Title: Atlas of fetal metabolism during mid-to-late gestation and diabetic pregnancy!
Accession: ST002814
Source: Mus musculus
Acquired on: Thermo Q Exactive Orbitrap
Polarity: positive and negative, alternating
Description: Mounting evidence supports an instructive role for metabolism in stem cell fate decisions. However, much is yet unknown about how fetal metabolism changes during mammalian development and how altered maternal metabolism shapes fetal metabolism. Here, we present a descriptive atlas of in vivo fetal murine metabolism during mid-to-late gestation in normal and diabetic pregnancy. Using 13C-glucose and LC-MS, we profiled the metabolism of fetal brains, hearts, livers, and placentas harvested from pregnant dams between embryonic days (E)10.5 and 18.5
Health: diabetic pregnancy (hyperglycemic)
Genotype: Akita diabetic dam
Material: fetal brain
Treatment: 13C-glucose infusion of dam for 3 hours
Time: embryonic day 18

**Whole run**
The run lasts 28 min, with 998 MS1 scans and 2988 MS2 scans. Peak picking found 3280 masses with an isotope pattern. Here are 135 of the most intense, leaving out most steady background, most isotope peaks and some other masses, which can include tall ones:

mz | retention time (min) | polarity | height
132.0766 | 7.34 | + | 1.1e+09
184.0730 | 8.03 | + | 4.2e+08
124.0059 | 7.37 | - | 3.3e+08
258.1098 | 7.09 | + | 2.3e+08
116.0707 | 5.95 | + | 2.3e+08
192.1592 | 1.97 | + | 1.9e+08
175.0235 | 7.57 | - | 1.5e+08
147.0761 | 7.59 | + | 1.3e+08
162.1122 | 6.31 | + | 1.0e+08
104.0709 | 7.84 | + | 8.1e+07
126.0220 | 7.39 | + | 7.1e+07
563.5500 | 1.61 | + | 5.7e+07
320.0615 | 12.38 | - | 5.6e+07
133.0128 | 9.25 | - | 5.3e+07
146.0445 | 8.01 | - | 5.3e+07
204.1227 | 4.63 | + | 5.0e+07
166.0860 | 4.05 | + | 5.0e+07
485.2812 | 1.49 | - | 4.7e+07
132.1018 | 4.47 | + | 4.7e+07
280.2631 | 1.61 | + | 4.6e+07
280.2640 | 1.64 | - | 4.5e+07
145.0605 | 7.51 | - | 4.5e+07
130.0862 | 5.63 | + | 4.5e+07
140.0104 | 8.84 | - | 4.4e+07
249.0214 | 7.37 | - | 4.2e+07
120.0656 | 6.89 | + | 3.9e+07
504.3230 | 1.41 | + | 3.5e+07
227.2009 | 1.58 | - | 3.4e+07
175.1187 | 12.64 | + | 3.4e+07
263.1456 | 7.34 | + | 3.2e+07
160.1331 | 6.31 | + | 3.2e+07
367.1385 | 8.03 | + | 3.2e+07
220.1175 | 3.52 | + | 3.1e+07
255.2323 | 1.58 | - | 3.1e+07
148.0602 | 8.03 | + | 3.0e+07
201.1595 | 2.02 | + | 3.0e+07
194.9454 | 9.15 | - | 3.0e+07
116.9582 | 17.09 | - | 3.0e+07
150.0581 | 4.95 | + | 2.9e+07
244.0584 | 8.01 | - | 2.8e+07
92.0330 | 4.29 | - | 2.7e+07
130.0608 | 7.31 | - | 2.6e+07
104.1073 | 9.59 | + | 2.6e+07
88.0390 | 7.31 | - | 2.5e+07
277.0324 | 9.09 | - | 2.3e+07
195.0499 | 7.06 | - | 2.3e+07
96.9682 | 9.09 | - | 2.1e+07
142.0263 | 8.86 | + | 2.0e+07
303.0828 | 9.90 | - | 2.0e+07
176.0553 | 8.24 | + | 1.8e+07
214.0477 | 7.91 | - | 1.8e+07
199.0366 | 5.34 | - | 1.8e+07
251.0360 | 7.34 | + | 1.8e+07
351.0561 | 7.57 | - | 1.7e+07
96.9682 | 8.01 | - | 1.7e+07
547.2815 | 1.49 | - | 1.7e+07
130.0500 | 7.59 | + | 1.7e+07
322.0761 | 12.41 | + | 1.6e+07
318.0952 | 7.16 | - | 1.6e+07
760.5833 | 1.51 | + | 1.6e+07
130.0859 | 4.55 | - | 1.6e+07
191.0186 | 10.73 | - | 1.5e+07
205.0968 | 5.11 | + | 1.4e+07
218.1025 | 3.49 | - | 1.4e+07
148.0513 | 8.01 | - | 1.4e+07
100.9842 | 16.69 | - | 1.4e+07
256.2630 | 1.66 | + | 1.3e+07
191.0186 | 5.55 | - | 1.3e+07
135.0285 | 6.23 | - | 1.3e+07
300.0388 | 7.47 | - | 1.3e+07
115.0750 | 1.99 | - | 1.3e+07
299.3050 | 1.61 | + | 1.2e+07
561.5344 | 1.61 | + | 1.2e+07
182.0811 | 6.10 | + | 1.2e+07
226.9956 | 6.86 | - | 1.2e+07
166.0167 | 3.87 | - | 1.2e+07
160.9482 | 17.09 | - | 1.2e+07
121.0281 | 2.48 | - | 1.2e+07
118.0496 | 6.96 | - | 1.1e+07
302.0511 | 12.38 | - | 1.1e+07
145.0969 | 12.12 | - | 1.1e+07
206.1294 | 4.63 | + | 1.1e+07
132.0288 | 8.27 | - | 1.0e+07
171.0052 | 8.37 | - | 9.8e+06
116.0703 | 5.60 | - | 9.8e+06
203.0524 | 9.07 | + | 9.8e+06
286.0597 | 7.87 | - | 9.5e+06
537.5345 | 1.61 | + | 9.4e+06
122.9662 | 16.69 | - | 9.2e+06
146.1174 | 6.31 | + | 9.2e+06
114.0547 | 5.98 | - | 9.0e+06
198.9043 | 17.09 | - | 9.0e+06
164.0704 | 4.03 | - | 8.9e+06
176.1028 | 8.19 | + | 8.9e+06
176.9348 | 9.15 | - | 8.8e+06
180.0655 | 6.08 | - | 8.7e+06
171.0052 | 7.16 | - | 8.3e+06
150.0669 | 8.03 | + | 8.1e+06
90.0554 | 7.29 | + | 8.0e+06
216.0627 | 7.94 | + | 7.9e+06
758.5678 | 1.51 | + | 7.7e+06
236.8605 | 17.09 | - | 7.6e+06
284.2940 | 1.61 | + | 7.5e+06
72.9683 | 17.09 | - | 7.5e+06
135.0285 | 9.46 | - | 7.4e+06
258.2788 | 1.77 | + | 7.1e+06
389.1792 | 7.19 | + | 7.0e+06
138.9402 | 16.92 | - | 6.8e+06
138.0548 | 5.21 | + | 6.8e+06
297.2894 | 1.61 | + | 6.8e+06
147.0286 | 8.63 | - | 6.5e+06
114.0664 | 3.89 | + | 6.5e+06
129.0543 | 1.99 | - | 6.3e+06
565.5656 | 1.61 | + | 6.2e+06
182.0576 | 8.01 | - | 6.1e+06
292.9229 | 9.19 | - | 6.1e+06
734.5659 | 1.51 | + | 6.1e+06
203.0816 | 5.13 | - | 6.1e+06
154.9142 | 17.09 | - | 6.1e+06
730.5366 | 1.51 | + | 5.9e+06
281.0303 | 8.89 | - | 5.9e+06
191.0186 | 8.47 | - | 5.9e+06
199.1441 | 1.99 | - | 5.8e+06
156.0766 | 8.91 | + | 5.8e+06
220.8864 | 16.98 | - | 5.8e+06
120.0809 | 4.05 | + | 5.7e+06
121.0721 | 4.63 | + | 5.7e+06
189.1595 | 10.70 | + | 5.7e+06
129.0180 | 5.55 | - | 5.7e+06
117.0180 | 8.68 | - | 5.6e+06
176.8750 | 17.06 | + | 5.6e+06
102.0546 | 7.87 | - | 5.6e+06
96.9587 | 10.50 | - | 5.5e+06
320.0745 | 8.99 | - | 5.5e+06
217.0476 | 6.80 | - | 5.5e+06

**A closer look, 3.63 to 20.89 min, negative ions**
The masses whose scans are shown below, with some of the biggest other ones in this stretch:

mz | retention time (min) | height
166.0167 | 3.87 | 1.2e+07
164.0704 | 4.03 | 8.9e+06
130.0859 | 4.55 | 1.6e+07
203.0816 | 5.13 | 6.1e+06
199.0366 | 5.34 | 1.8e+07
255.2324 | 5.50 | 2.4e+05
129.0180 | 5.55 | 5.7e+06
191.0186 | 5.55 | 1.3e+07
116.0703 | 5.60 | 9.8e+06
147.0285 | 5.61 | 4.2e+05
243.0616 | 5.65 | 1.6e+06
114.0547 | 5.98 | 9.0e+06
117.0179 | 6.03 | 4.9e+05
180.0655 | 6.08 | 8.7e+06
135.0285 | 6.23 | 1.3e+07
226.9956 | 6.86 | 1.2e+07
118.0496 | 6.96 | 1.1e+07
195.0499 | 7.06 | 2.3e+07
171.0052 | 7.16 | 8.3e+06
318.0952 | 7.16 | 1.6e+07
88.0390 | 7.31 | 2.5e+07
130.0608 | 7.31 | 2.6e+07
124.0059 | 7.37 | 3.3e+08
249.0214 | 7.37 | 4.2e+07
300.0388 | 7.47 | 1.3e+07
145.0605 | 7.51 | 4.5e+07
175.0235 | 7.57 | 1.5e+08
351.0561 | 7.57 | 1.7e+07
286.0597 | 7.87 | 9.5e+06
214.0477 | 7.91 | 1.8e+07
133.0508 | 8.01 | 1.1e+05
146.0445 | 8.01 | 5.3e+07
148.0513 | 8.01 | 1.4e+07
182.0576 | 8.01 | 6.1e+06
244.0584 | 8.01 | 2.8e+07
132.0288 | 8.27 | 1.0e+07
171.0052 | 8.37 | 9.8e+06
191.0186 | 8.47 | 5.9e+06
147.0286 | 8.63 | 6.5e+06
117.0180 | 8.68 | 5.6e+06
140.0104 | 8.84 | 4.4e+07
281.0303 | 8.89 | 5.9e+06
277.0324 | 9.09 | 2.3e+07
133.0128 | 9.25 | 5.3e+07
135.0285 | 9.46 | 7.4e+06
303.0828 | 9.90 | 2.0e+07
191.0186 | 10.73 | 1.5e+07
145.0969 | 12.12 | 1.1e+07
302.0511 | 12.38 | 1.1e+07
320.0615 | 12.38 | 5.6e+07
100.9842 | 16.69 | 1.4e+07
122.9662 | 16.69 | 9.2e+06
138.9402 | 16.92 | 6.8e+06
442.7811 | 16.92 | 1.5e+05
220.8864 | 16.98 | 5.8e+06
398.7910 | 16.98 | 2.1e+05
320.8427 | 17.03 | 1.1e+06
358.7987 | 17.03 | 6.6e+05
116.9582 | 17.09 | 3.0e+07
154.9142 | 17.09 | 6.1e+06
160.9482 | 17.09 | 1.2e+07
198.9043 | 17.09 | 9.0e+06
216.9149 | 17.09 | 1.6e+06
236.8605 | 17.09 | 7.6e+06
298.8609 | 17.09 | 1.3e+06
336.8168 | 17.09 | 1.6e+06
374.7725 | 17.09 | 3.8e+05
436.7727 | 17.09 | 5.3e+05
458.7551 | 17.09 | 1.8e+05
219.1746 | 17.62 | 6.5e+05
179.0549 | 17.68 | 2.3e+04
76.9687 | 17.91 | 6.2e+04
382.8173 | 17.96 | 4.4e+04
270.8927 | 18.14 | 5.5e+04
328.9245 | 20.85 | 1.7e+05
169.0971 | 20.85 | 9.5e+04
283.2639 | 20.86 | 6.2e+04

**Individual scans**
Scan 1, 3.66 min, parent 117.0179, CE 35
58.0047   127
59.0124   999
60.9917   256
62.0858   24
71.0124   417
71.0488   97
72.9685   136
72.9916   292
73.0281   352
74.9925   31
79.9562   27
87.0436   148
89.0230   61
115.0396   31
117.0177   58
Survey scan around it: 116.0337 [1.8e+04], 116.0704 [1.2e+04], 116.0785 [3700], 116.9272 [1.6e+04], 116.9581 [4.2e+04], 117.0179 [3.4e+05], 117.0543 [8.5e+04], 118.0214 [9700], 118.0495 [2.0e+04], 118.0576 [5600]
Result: Precursor loses CO2 to 73.0281, CH2O2 to 71.0124.

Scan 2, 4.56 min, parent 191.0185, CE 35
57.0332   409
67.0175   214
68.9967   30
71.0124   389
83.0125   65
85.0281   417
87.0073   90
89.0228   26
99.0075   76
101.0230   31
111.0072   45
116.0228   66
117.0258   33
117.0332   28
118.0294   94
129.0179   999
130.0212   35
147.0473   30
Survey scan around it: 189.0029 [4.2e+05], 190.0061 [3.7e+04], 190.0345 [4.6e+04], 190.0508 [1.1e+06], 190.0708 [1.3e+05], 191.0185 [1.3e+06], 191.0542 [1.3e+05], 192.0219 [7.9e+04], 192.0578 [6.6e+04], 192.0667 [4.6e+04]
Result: Ion formula C6H7O7-; adduct and structure open.

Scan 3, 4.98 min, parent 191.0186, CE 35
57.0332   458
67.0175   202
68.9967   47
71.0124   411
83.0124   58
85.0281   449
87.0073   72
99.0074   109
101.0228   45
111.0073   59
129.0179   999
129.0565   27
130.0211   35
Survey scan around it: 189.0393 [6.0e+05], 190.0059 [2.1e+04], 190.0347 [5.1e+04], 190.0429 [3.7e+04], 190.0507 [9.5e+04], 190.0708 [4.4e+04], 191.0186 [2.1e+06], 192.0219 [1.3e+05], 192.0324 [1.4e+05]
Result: Ion formula C6H7O7-; adduct and structure open.

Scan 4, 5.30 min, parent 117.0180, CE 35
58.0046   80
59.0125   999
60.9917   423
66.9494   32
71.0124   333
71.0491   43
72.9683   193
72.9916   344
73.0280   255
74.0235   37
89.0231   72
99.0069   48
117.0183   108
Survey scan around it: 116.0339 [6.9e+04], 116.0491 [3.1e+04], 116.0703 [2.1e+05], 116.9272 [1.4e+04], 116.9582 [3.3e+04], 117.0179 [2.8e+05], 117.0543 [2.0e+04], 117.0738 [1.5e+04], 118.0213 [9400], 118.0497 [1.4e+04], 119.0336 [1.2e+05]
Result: Precursor loses CO2 to 73.0280, CH2O2 to 71.0124.

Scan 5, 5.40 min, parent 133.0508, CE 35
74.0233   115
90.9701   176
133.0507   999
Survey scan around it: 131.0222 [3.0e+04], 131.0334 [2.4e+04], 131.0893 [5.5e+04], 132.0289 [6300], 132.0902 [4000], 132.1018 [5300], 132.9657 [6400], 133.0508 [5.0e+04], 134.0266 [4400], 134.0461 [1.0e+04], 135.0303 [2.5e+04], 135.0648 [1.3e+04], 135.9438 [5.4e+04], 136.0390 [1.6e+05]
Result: Best ion formula, uncertain: C5H9O4-. A better scan would help confirm this.

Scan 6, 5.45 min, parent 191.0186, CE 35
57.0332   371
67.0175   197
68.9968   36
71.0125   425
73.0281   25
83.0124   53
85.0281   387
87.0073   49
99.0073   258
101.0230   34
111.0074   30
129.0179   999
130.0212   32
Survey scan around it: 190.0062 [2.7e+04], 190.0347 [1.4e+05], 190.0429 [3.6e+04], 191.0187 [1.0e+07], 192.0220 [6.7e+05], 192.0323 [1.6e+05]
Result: Ion formula C6H7O7-; adduct and structure open.

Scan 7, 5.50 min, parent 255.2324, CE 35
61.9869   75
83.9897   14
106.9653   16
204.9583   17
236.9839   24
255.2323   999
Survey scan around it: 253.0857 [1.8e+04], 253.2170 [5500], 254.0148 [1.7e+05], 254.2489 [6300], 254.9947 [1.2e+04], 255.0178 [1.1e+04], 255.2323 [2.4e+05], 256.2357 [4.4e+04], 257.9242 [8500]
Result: Ion formula C16H31O2-; adduct and structure open.

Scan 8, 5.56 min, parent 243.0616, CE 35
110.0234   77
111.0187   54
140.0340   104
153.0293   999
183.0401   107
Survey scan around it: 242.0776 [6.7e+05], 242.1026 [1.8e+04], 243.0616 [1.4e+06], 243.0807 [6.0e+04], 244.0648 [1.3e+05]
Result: Ion formula C9H11N2O6-; adduct and structure open.

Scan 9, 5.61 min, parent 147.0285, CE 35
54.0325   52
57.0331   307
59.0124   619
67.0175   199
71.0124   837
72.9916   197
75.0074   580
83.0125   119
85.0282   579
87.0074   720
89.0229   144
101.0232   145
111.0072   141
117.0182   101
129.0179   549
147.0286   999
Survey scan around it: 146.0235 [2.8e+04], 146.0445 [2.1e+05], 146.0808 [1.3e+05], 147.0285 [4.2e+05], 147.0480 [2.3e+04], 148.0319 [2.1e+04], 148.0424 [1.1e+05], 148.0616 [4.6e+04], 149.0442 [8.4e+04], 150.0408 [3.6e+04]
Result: Ion formula C5H7O5-; adduct and structure open.

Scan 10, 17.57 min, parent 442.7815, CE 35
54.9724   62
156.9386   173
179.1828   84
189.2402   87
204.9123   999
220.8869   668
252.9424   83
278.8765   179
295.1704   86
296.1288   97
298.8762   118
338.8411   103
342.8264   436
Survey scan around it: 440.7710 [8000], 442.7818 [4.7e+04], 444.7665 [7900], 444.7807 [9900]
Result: Likely inorganic or metal-containing ion.

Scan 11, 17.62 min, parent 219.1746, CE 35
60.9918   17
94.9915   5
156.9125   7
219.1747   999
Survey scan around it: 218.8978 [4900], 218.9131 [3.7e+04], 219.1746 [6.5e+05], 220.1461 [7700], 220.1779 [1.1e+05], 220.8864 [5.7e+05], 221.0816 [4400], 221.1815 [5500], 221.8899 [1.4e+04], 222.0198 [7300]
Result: Best ion formula, uncertain: C15H23O-.

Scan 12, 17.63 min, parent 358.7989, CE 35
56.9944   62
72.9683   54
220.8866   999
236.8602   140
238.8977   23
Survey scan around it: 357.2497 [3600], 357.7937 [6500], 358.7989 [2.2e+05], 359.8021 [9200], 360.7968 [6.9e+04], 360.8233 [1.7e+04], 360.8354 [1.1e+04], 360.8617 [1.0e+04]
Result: Likely inorganic or metal-containing ion.

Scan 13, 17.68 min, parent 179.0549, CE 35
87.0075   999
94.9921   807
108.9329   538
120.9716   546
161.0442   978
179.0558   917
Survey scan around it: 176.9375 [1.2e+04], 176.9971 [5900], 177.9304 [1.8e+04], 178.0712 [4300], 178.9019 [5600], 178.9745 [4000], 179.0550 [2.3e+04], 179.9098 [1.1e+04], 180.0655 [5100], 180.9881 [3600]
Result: Ion formula C6H11O6-; adduct and structure open. A better scan would help confirm this.

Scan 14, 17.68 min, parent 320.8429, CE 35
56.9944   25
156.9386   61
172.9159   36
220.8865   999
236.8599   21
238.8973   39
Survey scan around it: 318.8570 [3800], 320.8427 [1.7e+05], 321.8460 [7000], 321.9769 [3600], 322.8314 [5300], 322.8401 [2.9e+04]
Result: Likely inorganic or metal-containing ion.

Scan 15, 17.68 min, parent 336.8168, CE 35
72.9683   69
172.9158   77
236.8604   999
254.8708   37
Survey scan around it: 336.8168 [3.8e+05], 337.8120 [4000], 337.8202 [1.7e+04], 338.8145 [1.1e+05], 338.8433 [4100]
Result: Likely inorganic or metal-containing ion.

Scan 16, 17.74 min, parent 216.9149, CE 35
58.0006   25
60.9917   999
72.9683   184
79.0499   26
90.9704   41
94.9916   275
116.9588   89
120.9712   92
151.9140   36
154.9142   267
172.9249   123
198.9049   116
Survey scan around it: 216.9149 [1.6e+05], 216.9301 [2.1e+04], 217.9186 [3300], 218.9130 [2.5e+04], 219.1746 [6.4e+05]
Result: Likely inorganic or metal-containing ion.

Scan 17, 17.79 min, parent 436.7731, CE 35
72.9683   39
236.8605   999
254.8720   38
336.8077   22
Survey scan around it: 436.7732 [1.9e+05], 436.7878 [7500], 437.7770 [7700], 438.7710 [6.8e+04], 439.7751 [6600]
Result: Likely inorganic or metal-containing ion. A better scan would help confirm this.

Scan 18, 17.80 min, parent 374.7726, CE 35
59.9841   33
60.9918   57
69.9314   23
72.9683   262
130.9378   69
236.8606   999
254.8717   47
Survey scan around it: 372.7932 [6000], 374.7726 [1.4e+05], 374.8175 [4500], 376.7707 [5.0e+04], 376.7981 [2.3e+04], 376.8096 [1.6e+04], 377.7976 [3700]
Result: Likely inorganic or metal-containing ion.

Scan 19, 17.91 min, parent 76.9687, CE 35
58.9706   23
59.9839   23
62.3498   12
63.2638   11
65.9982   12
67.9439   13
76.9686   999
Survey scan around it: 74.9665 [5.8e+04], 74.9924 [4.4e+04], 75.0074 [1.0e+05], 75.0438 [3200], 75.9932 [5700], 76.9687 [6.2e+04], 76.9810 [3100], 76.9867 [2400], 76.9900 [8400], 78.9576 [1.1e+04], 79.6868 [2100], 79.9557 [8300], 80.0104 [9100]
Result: Likely inorganic or metal-containing ion.

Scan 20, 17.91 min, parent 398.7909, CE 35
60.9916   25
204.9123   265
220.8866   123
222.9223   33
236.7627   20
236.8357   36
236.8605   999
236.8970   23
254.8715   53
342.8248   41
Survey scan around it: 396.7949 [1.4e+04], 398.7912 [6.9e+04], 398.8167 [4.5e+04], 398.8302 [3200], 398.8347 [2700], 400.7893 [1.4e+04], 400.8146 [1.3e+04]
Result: Likely inorganic or metal-containing ion.

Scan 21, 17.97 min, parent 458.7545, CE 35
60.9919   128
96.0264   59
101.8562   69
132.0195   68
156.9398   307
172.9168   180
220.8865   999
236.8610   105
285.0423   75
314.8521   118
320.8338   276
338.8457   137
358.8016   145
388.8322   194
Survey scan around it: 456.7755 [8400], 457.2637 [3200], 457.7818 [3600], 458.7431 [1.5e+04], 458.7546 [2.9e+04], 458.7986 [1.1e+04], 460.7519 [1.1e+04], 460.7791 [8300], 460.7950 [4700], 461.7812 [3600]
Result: Likely inorganic or metal-containing ion.

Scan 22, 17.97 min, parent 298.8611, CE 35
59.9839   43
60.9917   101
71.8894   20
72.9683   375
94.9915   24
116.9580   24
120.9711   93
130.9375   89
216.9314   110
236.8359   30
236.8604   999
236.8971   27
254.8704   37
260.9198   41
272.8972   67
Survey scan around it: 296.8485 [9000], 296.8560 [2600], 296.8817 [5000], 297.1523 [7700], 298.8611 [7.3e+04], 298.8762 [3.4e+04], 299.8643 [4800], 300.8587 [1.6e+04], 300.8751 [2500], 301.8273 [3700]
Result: Likely inorganic or metal-containing ion.

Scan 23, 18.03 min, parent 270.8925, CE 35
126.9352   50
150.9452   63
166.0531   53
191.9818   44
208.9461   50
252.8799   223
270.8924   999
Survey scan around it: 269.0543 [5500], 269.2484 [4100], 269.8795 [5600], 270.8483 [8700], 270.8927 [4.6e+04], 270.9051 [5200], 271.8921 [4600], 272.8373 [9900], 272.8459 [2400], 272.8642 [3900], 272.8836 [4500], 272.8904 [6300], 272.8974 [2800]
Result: Likely inorganic or metal-containing ion.

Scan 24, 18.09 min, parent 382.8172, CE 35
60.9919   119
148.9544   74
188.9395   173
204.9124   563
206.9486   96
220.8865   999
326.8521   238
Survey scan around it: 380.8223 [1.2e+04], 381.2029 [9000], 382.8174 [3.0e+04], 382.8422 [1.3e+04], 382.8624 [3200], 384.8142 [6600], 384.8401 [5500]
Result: Likely inorganic or metal-containing ion.

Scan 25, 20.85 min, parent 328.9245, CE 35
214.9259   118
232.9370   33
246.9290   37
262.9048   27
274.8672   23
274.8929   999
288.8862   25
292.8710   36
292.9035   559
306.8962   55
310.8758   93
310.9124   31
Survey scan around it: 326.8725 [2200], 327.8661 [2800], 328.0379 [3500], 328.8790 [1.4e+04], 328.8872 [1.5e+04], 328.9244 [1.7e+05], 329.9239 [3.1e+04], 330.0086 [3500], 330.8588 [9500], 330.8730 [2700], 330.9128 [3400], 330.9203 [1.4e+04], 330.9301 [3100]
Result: Likely inorganic or metal-containing ion.

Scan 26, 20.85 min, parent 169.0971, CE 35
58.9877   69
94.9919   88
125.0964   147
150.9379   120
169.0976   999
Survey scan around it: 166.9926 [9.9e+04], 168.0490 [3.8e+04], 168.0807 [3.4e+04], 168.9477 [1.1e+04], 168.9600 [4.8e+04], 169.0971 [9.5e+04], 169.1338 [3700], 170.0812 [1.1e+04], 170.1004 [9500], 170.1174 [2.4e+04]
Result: Best ion formula, uncertain: C8H13N2O2-. A better scan would help confirm this.

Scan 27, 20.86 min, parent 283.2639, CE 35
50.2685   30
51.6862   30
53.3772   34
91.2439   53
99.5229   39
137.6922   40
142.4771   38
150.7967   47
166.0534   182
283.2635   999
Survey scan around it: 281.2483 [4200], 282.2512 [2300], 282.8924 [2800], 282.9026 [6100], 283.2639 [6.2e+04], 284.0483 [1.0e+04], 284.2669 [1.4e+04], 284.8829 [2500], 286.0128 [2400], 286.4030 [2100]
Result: Ion formula C18H35O2-; adduct and structure open. A better scan would help confirm this.

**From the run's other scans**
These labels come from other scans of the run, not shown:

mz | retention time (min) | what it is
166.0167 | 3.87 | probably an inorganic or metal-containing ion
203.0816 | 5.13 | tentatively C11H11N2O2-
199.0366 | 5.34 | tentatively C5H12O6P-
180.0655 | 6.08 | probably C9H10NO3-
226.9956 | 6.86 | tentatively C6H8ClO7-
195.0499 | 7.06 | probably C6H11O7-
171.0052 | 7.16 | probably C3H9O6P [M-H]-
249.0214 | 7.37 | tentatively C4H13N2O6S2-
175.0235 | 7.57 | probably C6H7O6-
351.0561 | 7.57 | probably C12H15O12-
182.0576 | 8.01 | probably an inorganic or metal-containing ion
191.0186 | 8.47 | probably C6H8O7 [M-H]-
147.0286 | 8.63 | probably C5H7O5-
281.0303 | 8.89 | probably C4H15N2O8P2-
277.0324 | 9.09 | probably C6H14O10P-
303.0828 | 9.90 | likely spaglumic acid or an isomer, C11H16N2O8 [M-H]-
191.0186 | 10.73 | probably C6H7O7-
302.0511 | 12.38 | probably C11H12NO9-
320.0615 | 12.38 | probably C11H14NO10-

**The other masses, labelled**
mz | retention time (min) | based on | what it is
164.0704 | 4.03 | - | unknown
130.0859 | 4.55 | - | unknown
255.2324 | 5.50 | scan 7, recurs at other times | probably C16H31O2- (perhaps background, or a peak's tail)
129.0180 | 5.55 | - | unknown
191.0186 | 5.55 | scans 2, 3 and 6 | probably C6H7O7-
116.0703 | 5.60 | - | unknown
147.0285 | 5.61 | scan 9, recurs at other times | probably C5H7O5- (perhaps background, or a peak's tail)
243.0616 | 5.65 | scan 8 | probably C9H11N2O6-
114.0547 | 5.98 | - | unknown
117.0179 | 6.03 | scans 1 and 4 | unknown
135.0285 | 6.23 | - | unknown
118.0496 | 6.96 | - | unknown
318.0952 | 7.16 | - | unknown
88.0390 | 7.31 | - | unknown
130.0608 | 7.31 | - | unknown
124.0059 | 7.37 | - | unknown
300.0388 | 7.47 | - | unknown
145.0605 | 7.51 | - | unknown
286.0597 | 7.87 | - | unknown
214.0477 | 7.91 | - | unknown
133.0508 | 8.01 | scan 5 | tentatively C5H9O4-
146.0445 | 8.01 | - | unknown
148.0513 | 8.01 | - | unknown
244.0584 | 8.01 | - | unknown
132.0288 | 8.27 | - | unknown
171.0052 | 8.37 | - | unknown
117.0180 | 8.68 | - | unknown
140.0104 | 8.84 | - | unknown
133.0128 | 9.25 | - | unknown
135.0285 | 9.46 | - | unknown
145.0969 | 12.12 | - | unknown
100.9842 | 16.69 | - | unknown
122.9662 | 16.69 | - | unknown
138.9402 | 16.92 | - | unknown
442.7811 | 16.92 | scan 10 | probably an inorganic or metal-containing ion
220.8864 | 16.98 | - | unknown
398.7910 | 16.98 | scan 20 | probably an inorganic or metal-containing ion
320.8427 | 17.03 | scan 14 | probably an inorganic or metal-containing ion
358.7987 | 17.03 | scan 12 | probably an inorganic or metal-containing ion
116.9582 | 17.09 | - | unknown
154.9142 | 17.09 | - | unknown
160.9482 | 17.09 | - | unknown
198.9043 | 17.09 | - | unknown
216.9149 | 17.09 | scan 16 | probably an inorganic or metal-containing ion
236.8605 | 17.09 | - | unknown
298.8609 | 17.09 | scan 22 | probably an inorganic or metal-containing ion
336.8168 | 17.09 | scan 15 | probably an inorganic or metal-containing ion
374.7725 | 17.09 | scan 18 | probably an inorganic or metal-containing ion
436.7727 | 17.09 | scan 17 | probably an inorganic or metal-containing ion
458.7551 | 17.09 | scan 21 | probably an inorganic or metal-containing ion
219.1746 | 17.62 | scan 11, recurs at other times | tentatively C15H23O- (perhaps background, or a peak's tail)
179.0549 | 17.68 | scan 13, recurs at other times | probably C6H11O6- (perhaps background, or a peak's tail)
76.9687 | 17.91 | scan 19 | probably an inorganic or metal-containing ion
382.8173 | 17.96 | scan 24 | probably an inorganic or metal-containing ion
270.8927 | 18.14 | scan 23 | probably an inorganic or metal-containing ion
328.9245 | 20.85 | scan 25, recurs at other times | probably an inorganic or metal-containing ion (perhaps background, or a peak's tail)
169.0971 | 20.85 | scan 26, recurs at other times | tentatively C8H13N2O2- (perhaps background, or a peak's tail)
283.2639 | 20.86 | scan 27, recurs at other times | probably C18H35O2- (perhaps background, or a peak's tail)